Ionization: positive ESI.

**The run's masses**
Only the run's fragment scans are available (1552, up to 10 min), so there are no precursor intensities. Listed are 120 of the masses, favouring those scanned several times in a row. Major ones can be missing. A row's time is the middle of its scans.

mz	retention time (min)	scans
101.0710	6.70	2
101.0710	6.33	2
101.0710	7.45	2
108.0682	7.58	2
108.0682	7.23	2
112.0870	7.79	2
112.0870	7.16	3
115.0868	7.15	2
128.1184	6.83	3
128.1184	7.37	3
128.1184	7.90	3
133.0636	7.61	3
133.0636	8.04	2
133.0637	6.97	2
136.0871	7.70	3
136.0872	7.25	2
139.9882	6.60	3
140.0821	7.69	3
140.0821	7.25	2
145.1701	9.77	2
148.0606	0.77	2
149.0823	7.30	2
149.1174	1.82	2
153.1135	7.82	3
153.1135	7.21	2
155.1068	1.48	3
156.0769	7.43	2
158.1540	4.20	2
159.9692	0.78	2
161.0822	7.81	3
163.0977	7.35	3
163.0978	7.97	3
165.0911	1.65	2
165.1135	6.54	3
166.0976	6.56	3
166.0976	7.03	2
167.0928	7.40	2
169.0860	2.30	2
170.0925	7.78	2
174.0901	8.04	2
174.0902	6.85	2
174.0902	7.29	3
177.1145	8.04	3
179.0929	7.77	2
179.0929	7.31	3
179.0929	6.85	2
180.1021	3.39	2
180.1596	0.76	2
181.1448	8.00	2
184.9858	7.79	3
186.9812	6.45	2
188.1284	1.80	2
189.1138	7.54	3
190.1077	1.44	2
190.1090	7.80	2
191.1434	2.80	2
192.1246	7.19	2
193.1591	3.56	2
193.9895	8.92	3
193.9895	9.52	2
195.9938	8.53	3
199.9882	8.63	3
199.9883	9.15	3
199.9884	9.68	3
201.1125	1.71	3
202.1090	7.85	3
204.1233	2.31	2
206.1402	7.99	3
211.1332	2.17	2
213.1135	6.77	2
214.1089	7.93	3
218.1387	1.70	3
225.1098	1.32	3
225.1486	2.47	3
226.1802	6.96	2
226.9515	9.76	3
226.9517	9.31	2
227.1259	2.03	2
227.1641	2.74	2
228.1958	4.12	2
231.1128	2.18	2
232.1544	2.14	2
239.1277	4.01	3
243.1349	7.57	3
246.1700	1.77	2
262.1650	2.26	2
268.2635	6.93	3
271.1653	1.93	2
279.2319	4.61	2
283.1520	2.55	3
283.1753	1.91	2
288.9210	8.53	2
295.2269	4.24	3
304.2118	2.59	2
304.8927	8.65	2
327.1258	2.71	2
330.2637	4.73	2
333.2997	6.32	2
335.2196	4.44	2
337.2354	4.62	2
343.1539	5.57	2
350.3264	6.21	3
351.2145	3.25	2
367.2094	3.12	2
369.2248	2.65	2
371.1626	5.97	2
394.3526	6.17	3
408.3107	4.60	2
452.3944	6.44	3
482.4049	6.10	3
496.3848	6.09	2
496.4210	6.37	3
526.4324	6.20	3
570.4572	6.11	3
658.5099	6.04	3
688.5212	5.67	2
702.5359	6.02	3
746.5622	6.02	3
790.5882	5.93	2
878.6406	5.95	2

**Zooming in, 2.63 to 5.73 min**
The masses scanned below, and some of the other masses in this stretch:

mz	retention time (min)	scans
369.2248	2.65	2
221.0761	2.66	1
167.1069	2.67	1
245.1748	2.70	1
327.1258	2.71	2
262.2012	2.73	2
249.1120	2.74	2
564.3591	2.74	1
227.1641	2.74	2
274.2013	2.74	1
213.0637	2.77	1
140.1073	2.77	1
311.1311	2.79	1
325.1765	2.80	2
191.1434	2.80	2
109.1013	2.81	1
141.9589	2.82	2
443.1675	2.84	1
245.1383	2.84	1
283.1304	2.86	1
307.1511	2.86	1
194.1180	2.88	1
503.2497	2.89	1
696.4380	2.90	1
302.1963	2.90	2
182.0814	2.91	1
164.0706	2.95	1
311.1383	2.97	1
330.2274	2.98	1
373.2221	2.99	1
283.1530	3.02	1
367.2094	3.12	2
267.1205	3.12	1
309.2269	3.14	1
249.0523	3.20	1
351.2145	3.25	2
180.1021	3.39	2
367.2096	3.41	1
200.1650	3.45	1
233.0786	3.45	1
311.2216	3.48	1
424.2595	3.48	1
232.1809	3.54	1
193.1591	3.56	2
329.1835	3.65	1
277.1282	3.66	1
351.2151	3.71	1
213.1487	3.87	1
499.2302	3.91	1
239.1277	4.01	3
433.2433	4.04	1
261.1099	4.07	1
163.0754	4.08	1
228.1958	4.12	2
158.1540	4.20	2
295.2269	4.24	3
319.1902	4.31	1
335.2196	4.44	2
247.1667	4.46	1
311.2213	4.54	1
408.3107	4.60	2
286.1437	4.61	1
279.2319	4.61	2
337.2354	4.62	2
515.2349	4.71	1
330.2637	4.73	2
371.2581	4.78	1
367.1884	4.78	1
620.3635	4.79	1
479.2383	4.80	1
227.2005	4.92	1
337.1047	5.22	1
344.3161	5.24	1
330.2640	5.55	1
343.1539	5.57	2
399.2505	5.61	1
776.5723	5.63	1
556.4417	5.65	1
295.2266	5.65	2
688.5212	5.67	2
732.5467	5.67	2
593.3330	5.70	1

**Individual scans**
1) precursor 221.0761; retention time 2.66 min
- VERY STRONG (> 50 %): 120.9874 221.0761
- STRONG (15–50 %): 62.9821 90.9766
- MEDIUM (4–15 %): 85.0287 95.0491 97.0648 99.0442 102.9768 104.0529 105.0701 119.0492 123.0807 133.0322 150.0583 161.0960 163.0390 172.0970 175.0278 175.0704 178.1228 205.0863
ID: Small ions: 105.0701 C8H9+, 95.0491 C6H7O+, 85.0287 C4H5O2+. No confident formula. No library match.

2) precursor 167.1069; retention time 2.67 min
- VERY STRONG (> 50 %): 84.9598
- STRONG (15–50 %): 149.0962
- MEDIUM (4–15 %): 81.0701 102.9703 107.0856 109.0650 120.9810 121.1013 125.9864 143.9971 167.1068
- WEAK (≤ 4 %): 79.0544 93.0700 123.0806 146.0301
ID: Ion C10H15O2+, likely [M+H]+ of C10H14O2; structure open. Some main peaks are unassigned, so the spectrum may be mixed.

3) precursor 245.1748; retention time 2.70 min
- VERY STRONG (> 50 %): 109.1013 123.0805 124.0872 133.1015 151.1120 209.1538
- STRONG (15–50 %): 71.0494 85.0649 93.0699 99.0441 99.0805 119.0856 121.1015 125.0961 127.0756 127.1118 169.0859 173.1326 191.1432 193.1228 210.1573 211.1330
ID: Losses from the precursor: 2 H2O to 209.1538, 3 H2O to 191.1432. Small ions: 127.1118 C8H15O+, 127.0756 C7H11O2+, 125.0961 C8H13O+, 124.0872 C6H10N3+, 109.1013 C8H13+, 99.0805 C6H11O+, 99.0441 C5H7O2+, 85.0649 C5H9O+, 71.0494 C4H7O+. No confident formula. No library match.

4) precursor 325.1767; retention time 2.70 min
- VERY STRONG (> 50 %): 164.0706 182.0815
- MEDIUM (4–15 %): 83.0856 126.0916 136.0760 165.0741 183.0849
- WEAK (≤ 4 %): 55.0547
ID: Best ion formula, uncertain: C16H25N2O5+. A better scan would help confirm this. Confidence 0.66.
Peaks:
- 83.0856 = C6H11+
- 126.0916 = C7H12NO+
- 136.0760 = C8H10NO+
- 164.0706 = C9H10NO2+
- 182.0815 = C9H12NO3+

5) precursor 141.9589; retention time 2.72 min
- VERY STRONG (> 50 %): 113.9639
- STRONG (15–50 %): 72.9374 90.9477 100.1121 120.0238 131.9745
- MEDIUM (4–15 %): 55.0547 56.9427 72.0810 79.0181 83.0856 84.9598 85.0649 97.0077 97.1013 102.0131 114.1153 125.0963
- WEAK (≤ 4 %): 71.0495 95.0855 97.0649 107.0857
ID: Reads as inorganic or metal-containing ion. Confidence 0.80.

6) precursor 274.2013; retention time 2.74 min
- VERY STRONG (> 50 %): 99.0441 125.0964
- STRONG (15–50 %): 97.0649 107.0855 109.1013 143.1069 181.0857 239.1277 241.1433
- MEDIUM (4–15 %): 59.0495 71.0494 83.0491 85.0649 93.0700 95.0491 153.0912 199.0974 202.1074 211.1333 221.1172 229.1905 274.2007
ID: Ion C14H28NO4+, likely [M+NH4]+ of C14H24O4; structure open. Confidence 0.79.
Peaks:
- 59.0495 = C3H7O+
- 71.0494 = C4H7O+
- 83.0491 = C5H7O+
- 85.0649 = C5H9O+
- 93.0700 = C7H9+
- 95.0491 = C6H7O+
- 97.0649 = C6H9O+
- 99.0441 = C5H7O2+
- 107.0855 = C8H11+
- 109.1013 = C8H13+
- 125.0964 = C8H13O+
- 143.1069 = C8H15O2+
- 202.1074 = C9H16NO4+ (C5H12 lost)
- 211.1333 = C12H19O3+
- 274.2007 = precursor

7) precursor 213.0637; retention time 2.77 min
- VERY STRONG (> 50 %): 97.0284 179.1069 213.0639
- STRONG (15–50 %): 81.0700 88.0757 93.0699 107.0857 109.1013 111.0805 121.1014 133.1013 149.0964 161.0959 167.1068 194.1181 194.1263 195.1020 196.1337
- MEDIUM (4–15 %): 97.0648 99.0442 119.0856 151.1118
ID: Best ion formula, uncertain: C10H10N2NaO2+. Another ion of the same compound would help confirm this. Some main peaks are unassigned, so the spectrum may be mixed.

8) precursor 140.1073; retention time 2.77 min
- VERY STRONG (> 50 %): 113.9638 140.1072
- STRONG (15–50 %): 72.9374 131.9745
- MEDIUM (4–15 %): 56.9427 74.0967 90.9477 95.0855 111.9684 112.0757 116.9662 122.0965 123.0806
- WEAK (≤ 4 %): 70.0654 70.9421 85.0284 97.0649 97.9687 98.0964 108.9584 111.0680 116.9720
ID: Best ion formula, uncertain: C8H14NO+. Some main peaks are unassigned, so the spectrum may be mixed.

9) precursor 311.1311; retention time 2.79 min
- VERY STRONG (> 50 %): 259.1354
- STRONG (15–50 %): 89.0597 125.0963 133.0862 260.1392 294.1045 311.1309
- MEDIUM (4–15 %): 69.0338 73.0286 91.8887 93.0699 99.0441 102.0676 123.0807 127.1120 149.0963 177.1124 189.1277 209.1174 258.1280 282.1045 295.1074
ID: [M+H]+ of C19H19ClN2: Desloratadine, Clc1ccc2c(c1)CCc1cccnc1C2=C1CCNCC1, or an isomer much like it. Confidence 0.94.
Possible structures for C19H19ClN2 [M+H]+ (probability):
- Desloratadine, Clc1ccc2c(c1)CCc1cccnc1C2=C1CCNCC1 44%
- Clc1ccc2c(n1)C(=C1CCNCC1)c1ccccc1CC2 10%
- Clc1ccc2c(c1)CC(=C1CCNCC1)c1ncccc1C2 6%
- Clc1ccnc2c1CCc1ccccc1C2=C1CCNCC1 4%
- Clc1ccc2c(c1)CCc1ccncc1C2=C1CCNCC1 4%
- not listed 32%
Peaks:
- 93.0699 = C7H9+
- 259.1354 = C19H17N+•
- 282.1045 = C18H17ClN+ (CH3N lost)
- 294.1045 = C19H17ClN+ (NH3 lost)
- 311.1309 = precursor

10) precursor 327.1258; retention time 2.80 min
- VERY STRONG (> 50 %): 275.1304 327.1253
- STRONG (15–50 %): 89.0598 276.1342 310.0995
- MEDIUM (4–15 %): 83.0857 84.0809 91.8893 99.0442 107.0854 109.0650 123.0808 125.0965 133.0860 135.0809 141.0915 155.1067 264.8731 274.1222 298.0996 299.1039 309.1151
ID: Best ion formula, uncertain: C19H20ClN2O+.

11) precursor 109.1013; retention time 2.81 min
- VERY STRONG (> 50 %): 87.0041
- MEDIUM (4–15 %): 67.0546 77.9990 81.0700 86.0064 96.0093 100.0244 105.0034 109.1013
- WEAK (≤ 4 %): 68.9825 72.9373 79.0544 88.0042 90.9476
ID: Ion formula C8H13+; adduct and structure open. A better scan would help confirm this. Some main peaks are unassigned, so the spectrum may be mixed.

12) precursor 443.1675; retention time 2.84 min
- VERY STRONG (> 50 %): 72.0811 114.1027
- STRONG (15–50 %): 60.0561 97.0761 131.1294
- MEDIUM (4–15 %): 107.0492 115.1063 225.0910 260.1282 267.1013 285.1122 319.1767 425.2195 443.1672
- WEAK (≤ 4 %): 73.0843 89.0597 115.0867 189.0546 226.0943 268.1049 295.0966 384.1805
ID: Best ion formula, uncertain: C22H28NaO8+. A better scan would help confirm this.

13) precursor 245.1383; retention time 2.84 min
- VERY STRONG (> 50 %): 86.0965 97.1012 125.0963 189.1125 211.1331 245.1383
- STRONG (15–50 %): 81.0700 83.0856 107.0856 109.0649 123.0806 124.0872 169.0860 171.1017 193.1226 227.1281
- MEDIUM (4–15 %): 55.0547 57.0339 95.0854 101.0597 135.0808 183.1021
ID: Losses from the precursor: H2O to 227.1281, C6H10O5 to 83.0856. Small ions: 171.1017 C9H15O3+, 125.0963 C8H13O+, 124.0872 C6H10N3+, 123.0806 C8H11O+, 109.0649 C7H9O+, 107.0856 C8H11+, 101.0597 C5H9O2+, 97.1012 C7H13+, 95.0854 C7H11+, 86.0965 C5H12N+, 83.0856 C6H11+, 81.0700 C6H9+, 57.0339 C3H5O+, 55.0547 C4H7+. No confident formula. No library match.

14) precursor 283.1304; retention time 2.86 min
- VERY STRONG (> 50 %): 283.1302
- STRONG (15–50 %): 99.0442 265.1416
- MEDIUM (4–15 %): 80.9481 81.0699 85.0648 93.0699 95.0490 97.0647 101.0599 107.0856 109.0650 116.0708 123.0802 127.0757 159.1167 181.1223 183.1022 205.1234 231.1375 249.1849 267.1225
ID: Ion C13H24KO4+, likely [M+K]+ of C13H24O4; structure open. Another ion of the same compound would help confirm this. Confidence 0.79.
Peaks:
- 81.0699 = C6H9+
- 85.0648 = C5H9O+
- 93.0699 = C7H9+
- 95.0490 = C6H7O+
- 97.0647 = C6H9O+
- 99.0442 = C5H7O2+
- 101.0599 = C5H9O2+
- 107.0856 = C8H11+
- 109.0650 = C7H9O+
- 123.0802 = C8H11O+
- 127.0757 = C7H11O2+
- 159.1167 = C12H15+
- 181.1223 = C11H17O2+
- 183.1022 = C10H15O3+
- 283.1302 = precursor

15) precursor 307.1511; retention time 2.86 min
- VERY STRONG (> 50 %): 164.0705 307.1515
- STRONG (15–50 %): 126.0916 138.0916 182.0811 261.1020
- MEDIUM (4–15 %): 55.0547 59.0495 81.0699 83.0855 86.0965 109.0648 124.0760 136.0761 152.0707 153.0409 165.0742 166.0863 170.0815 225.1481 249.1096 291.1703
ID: Ion formula C15H24NaO5+; adduct and structure open. Another ion of the same compound would help confirm this. Some main peaks are unassigned, so the spectrum may be mixed.

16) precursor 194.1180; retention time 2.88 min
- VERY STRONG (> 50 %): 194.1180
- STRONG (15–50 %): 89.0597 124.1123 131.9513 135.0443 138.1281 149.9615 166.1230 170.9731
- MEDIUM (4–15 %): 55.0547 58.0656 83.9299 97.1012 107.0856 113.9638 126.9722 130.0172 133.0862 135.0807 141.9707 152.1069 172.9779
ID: Best ion formula, uncertain: C11H16NO2+. A better scan would help confirm this. Confidence 0.88.
Peaks:
- 55.0547 = C4H7+
- 58.0656 = C3H8N+
- 97.1012 = C7H13+ (C4H3NO2 lost)
- 107.0856 = C8H11+ (C3H5NO2 lost)
- 124.1123 = C8H14N+ (C3H2O2 lost)
- 135.0443 = C8H7O2+ (C3H9N lost)
- 135.0807 = C9H11O+ (C2H5NO lost)
- 138.1281 = C9H16N+ (C2O2 lost)
- 152.1069 = C9H14NO+ (C2H2O lost)
- 166.1230 = C10H16NO+ (CO lost)
- 194.1180 = precursor

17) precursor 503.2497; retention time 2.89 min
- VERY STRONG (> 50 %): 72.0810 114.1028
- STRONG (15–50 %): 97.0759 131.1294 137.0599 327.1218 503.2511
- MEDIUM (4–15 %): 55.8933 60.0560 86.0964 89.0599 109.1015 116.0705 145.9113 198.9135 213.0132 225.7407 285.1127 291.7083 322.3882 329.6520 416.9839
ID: Ion C25H35N4O7+, likely [M+H]+ of C25H34N4O7; structure open. Confidence 0.92.
Peaks:
- 72.0810 = C4H10N+
- 86.0964 = C5H12N+
- 97.0759 = C5H9N2+
- 109.1015 = C8H13+
- 114.1028 = C5H12N3+
- 116.0705 = C5H10NO2+
- 131.1294 = C5H15N4+
- 137.0599 = C8H9O2+
- 285.1127 = C17H17O4+
- 503.2511 = precursor

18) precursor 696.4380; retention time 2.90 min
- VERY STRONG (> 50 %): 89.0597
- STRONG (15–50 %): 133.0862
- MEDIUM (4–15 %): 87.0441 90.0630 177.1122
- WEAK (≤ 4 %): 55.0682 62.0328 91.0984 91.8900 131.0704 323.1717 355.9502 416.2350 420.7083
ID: [M+NH4]+ of C30H62O16, probably HO-PEG15-OH, OCCOCCOCCOCCOCCOCCOCCOCCOCCOCCOCCOCCOCCOCCOCCO. Confidence 0.88. Class: Organooxygen compounds.
Possible structures for C30H62O16 [M+NH4]+ (probability):
- HO-PEG15-OH, OCCOCCOCCOCCOCCOCCOCCOCCOCCOCCOCCOCCOCCOCCOCCO 88%
- not listed 12%
Peaks:
- 87.0441 = C4H7O2+
- 89.0597 = C4H9O2+ (piece *CCOCCO)
- 133.0862 = C6H13O3+ (piece *CCOCCOCCO)
- 177.1122 = C8H17O4+ (piece *CCOCCOCCOCCO)

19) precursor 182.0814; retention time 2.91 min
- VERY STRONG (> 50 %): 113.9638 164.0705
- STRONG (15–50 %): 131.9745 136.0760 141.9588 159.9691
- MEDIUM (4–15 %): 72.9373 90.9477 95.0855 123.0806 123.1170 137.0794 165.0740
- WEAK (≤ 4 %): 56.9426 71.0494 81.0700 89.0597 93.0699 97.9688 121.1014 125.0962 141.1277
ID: Ion C9H12NO3+, likely [M+H]+ of C9H11NO3; structure open. Some main peaks are unassigned, so the spectrum may be mixed.

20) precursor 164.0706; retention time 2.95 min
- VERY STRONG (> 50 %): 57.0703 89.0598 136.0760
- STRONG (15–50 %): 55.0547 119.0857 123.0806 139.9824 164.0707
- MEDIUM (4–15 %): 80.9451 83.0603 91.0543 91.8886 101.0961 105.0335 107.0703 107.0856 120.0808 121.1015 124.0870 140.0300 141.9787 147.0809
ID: Comes out with scan 19, and the two masses fit one molecule, C9H11NO3, as [M+H]+ there and [M+H-H2O]+ here. So this ion is probably C9H10NO2+.

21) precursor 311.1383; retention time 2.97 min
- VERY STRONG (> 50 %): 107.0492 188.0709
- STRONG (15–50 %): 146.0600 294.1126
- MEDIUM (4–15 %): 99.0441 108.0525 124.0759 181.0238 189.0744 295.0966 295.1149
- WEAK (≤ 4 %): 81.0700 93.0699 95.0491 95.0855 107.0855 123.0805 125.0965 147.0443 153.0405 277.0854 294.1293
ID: Ion C18H19N2O3+, likely [M+H]+ of C18H18N2O3; structure open. Confidence 0.96.
Possible structures for C18H18N2O3 [M+H]+ (probability):
- O=C(O)C(Cc1c[nH]c2ccccc12)NCc1ccc(O)cc1 14%
- not listed 86%
Peaks:
- 99.0441 = C5H7O2+
- 107.0492 = C7H7O+
- 124.0759 = C7H10NO+
- 146.0600 = C9H8NO+
- 188.0709 = C11H10NO2+
- 294.1126 = C18H16NO3+ (NH3 lost)

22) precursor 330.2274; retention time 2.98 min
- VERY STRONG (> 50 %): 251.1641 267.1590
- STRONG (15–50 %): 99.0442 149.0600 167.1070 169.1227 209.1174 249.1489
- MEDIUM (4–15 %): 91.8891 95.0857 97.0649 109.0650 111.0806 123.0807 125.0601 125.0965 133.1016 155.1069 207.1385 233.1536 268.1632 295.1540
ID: Ion C17H32NO5+, likely [M+NH4]+ of C17H28O5; structure open. Confidence 0.82.
Possible structures for C17H28O5 [M+NH4]+ (probability):
- Arteether, CCOC1OC2OC3(C)CCC4C(C)CCC(C1C)C24OO3 22%
- not listed 78%
Peaks:
- 95.0857 = C7H11+
- 97.0649 = C6H9O+
- 99.0442 = C5H7O2+
- 109.0650 = C7H9O+
- 111.0806 = C7H11O+
- 123.0807 = C8H11O+
- 125.0601 = C7H9O2+
- 125.0965 = C8H13O+
- 133.1016 = C10H13+
- 149.0600 = C9H9O2+
- 155.1069 = C9H15O2+
- 167.1070 = C10H15O2+
- 169.1227 = C10H17O2+
- 233.1536 = C15H21O2+
- 249.1489 = C15H21O3+
- 251.1641 = C15H23O3+
- 267.1590 = C15H23O4+

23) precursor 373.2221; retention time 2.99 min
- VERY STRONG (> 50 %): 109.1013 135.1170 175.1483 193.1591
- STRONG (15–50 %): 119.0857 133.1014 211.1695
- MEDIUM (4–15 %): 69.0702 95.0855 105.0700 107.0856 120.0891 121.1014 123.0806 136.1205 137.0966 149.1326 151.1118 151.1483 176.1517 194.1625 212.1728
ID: Ion C19H33O7+, likely [M+H]+ of C19H32O7; structure open. Confidence 0.98. Class: Fatty Acyls.
Possible structures for C19H32O7 [M+H]+ (probability):
- CC1=CC(=O)CC(C)(C)C1CCC(C)OC1OC(CO)C(O)C(O)C1O 12%
- not listed 88%
Peaks:
- 69.0702 = C5H9+
- 95.0855 = C7H11+
- 105.0700 = C8H9+
- 107.0856 = C8H11+
- 109.1013 = C8H13+
- 119.0857 = C9H11+
- 121.1014 = C9H13+
- 123.0806 = C8H11O+
- 133.1014 = C10H13+
- 135.1170 = C10H15+
- 137.0966 = C9H13O+
- 149.1326 = C11H17+
- 151.1118 = C10H15O+
- 151.1483 = C11H19+
- 175.1483 = C13H19+
- 193.1591 = C13H21O+
- 211.1695 = C13H23O2+

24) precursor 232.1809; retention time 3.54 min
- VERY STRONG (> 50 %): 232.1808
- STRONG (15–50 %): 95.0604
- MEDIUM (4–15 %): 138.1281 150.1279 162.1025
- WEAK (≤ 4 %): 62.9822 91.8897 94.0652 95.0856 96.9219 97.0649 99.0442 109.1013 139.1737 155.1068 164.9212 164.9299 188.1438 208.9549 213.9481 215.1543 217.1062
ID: Ion formula C14H22N3+; adduct and structure open. Confidence 0.91.
Peaks:
- 94.0652 = C6H8N+
- 95.0604 = C5H7N2+
- 95.0856 = C7H11+
- 109.1013 = C8H13+
- 138.1281 = C9H16N+ (C5H6N2 lost)
- 150.1279 = C10H16N+ (C4H6N2 lost)
- 162.1025 = C9H12N3+ (C5H10 lost)
- 188.1438 = C13H18N+ (CH4N2 lost)
- 215.1543 = C14H19N2+ (NH3 lost)
- 232.1808 = precursor

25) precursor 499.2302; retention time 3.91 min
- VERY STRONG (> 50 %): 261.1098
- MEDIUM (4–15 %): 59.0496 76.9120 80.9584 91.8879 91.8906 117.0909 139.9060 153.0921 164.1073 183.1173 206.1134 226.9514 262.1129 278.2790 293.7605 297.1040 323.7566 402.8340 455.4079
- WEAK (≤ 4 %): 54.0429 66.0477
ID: Ion C26H36NaO8+, likely [2M+Na]+ of C13H18O4; structure open. Another ion of the same compound would help confirm this. Confidence 0.91.
Peaks:
- 59.0496 = C3H7O+
- 117.0909 = C6H13O2+
- 153.0921 = C9H13O2+
- 183.1173 = C14H15+
- 261.1098 = C13H18NaO4+

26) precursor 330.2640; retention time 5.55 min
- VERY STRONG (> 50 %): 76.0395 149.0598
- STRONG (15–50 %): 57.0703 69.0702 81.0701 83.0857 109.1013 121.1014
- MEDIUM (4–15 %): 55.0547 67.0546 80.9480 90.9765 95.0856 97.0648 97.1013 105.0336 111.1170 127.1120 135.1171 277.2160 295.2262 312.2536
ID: Ion formula C18H36NO4+; adduct and structure open. Confidence 1.00. Class: Carboxylic acids and derivatives.
Peaks:
- 55.0547 = C4H7+
- 57.0703 = C4H9+
- 67.0546 = C5H7+
- 69.0702 = C5H9+
- 76.0395 = C2H6NO2+
- 81.0701 = C6H9+
- 83.0857 = C6H11+
- 95.0856 = C7H11+
- 97.0648 = C6H9O+
- 97.1013 = C7H13+
- 105.0336 = C7H5O+
- 109.1013 = C8H13+
- 111.1170 = C8H15+
- 121.1014 = C9H13+
- 127.1120 = C8H15O+
- 135.1171 = C10H15+
- 149.0598 = C9H9O2+
- 277.2160 = C18H29O2+ (2 H2O + NH3 lost)
- 295.2262 = C18H31O3+ (H2O + NH3 lost)
- 312.2536 = C18H34NO3+ (H2O lost)

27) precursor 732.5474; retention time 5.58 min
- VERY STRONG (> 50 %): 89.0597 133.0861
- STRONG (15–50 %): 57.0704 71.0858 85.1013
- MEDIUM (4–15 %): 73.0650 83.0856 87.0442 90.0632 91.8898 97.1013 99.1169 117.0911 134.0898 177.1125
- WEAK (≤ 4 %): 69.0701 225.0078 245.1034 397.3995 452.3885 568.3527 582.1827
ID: Ion C36H78NO13+, likely [M+NH4]+ of C36H74O13; structure open. Confidence 0.91. Class: Organooxygen compounds.
Possible structures for C36H74O13 [M+NH4]+ (probability):
- CCCCCCCCCCCCOCCOCCOCCOCCOCCOCCOCCOCCOCCOCCOCCOCCO 46%
- not listed 54%
Peaks:
- 57.0704 = C4H9+
- 71.0858 = C5H11+
- 73.0650 = C4H9O+
- 83.0856 = C6H11+
- 85.1013 = C6H13+
- 87.0442 = C4H7O2+
- 89.0597 = C4H9O2+
- 97.1013 = C7H13+
- 99.1169 = C7H15+
- 117.0911 = C6H13O2+
- 133.0861 = C6H13O3+
- 177.1125 = C8H17O4+

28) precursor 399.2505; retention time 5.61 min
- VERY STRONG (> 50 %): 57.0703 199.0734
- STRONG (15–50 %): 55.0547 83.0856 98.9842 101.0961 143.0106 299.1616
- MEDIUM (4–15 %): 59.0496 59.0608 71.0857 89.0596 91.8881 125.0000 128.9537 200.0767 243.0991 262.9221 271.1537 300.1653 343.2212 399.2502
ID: C18H39O7P, seen as [M+H]+; assigned to Tri(butoxyethyl)phosphate, CCCCOCCOP(=O)(OCCOCCCC)OCCOCCCC. Confidence 0.96. Class: Organic phosphoric acids and derivatives.
Possible structures for C18H39O7P [M+H]+ (probability):
- Tri(butoxyethyl)phosphate, CCCCOCCOP(=O)(OCCOCCCC)OCCOCCCC 96%
- not listed 4%
Peaks:
- 55.0547 = C4H7+
- 57.0703 = C4H9+ (piece *CCCC)
- 59.0496 = C3H7O+
- 71.0857 = C5H11+
- 83.0856 = C6H11+
- 89.0596 = C4H9O2+
- 98.9842 = H4O4P+
- 101.0961 = C6H13O+ (piece *CCOCCCC)
- 125.0000 = C2H6O4P+
- 143.0106 = C2H8O5P+
- 199.0734 = C6H16O5P+
- 243.0991 = C8H20O6P+
- 299.1616 = C12H28O6P+ (piece *OP(=O)(OCCOCCCC)OCCOCCCC)
- 399.2502 = precursor

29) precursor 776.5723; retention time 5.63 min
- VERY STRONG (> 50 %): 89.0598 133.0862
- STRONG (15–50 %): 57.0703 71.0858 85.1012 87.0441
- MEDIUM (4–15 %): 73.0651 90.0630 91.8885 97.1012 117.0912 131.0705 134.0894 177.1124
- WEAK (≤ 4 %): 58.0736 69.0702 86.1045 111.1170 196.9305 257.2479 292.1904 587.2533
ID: Ion C38H82NO14+, likely [M+NH4]+ of C38H78O14; structure open. Confidence 0.93. Class: Organooxygen compounds.
Possible structures for C38H78O14 [M+NH4]+ (probability):
- CCCCCCCCCCCCOCCOCCOCCOCCOCCOCCOCCOCCOCCOCCOCCOCCOCCO 47%
- not listed 53%
Peaks:
- 57.0703 = C4H9+
- 71.0858 = C5H11+
- 73.0651 = C4H9O+
- 85.1012 = C6H13+
- 87.0441 = C4H7O2+
- 89.0598 = C4H9O2+
- 97.1012 = C7H13+
- 117.0912 = C6H13O2+
- 131.0705 = C6H11O3+
- 133.0862 = C6H13O3+
- 177.1124 = C8H17O4+

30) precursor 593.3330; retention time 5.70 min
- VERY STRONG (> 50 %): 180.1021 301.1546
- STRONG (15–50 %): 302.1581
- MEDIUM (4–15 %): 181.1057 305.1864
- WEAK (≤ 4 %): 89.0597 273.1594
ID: Ion formula C33H45N4O6+; adduct and structure open. Confidence 1.00. Class: Tetrapyrroles and derivatives.
Peaks:
- 180.1021 = C10H14NO2+
- 301.1546 = C17H21N2O3+
- 305.1864 = C17H25N2O3+

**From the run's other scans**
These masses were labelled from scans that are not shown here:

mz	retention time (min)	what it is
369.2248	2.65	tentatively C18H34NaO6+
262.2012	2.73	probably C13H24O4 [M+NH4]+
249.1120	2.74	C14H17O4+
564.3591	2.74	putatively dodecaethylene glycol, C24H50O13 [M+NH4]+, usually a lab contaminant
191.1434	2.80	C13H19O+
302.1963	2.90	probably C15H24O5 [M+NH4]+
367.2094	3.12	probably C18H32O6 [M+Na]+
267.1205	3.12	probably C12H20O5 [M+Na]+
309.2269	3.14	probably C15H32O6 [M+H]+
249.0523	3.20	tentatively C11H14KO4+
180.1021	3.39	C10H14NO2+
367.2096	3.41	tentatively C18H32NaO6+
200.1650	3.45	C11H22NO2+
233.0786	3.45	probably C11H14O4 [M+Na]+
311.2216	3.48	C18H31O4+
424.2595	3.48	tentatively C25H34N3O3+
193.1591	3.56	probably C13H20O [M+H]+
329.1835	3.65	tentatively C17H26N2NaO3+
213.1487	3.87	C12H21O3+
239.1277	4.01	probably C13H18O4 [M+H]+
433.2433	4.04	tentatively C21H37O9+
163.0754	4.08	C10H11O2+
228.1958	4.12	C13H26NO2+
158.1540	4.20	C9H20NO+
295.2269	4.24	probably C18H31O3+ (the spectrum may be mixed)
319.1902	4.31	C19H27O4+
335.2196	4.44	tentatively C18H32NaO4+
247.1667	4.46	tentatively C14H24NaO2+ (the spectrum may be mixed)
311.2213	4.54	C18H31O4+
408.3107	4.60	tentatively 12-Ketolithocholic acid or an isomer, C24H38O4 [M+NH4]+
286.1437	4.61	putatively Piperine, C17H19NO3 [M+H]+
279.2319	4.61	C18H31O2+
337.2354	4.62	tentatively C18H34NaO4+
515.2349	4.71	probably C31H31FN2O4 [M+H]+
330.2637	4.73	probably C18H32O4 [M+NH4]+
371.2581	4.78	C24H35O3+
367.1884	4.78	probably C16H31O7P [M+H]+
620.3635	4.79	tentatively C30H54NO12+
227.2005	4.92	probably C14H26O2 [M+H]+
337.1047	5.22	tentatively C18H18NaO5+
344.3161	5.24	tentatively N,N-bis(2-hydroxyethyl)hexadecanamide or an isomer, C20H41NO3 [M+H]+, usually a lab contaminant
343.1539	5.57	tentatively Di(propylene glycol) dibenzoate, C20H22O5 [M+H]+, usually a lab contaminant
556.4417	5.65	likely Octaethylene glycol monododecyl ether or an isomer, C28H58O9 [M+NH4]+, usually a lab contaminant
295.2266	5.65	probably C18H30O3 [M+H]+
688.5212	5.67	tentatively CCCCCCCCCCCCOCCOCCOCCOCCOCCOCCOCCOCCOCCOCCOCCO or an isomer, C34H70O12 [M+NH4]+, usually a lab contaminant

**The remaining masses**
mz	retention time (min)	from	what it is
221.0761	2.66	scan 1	unknown
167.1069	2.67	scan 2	probably C10H14O2 [M+H]+ (the spectrum may be mixed)
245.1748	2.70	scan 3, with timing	probably [M+H]+ of the molecule that gives 262.2012 (C13H24O4)
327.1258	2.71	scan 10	tentatively C19H20ClN2O+
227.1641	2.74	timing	probably [M+H-H2O]+ of the molecule that gives 262.2012 (C13H24O4)
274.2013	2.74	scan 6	probably C14H24O4 [M+NH4]+
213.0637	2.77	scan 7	tentatively C10H10N2NaO2+ (the spectrum may be mixed)
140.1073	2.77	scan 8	tentatively C8H14NO+ (the spectrum may be mixed)
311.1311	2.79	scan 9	Desloratadine or an isomer, C19H19ClN2 [M+H]+
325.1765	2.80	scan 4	tentatively C16H25N2O5+
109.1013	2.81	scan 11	probably C8H13+ (the spectrum may be mixed)
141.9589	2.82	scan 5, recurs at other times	probably an inorganic or metal-containing ion (perhaps background, or a peak's tail)
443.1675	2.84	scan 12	tentatively C22H28NaO8+
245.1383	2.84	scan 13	unknown
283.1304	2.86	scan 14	probably C13H24O4 [M+K]+
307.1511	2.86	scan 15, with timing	probably [M+Na]+ of the molecule that gives 302.1963 (C15H24O5)
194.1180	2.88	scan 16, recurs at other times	tentatively C11H16NO2+ (perhaps background, or a peak's tail)
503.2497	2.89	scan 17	probably C25H34N4O7 [M+H]+
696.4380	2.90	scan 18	likely HO-PEG15-OH, C30H62O16 [M+NH4]+, usually a lab contaminant
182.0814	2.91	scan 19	probably C9H11NO3 [M+H]+ (the spectrum may be mixed)
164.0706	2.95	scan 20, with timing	probably [M+H-H2O]+ of the molecule that gives 182.0814 (C9H11NO3)
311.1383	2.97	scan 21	probably C18H18N2O3 [M+H]+
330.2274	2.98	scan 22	probably C17H28O5 [M+NH4]+
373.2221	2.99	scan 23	probably C19H32O7 [M+H]+
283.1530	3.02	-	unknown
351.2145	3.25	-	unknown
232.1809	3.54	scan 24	C14H22N3+
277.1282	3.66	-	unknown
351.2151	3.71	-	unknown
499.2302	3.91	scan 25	probably C13H18O4 [2M+Na]+
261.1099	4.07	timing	probably [M+Na]+ of the molecule that gives 239.1277 (C13H18O4)
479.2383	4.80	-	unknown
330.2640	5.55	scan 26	C18H36NO4+
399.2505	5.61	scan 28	Tri(butoxyethyl)phosphate, C18H39O7P [M+H]+, usually a lab contaminant
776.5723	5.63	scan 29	probably C38H78O14 [M+NH4]+, in a PEG-type series, so probably a contaminant
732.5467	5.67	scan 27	probably C36H74O13 [M+NH4]+, in a PEG-type series, so probably a contaminant
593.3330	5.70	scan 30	C33H45N4O6+

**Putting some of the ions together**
- At 2.73 min, 3 masses probably come from one molecule, C13H24O4: 262.2012 [M+NH4]+, 245.1748 [M+H]+ and 227.1641 [M+H-H2O]+.
- At 2.90 min, 2 masses probably come from one molecule, C15H24O5: 302.1963 [M+NH4]+ and 307.1511 [M+Na]+.
- At 2.91 min, 2 masses probably come from one molecule, C9H11NO3: 182.0814 [M+H]+ and 164.0706 [M+H-H2O]+.
- At 4.01 min, 2 masses probably come from one molecule, C13H18O4: 239.1277 [M+H]+ and 261.1099 [M+Na]+.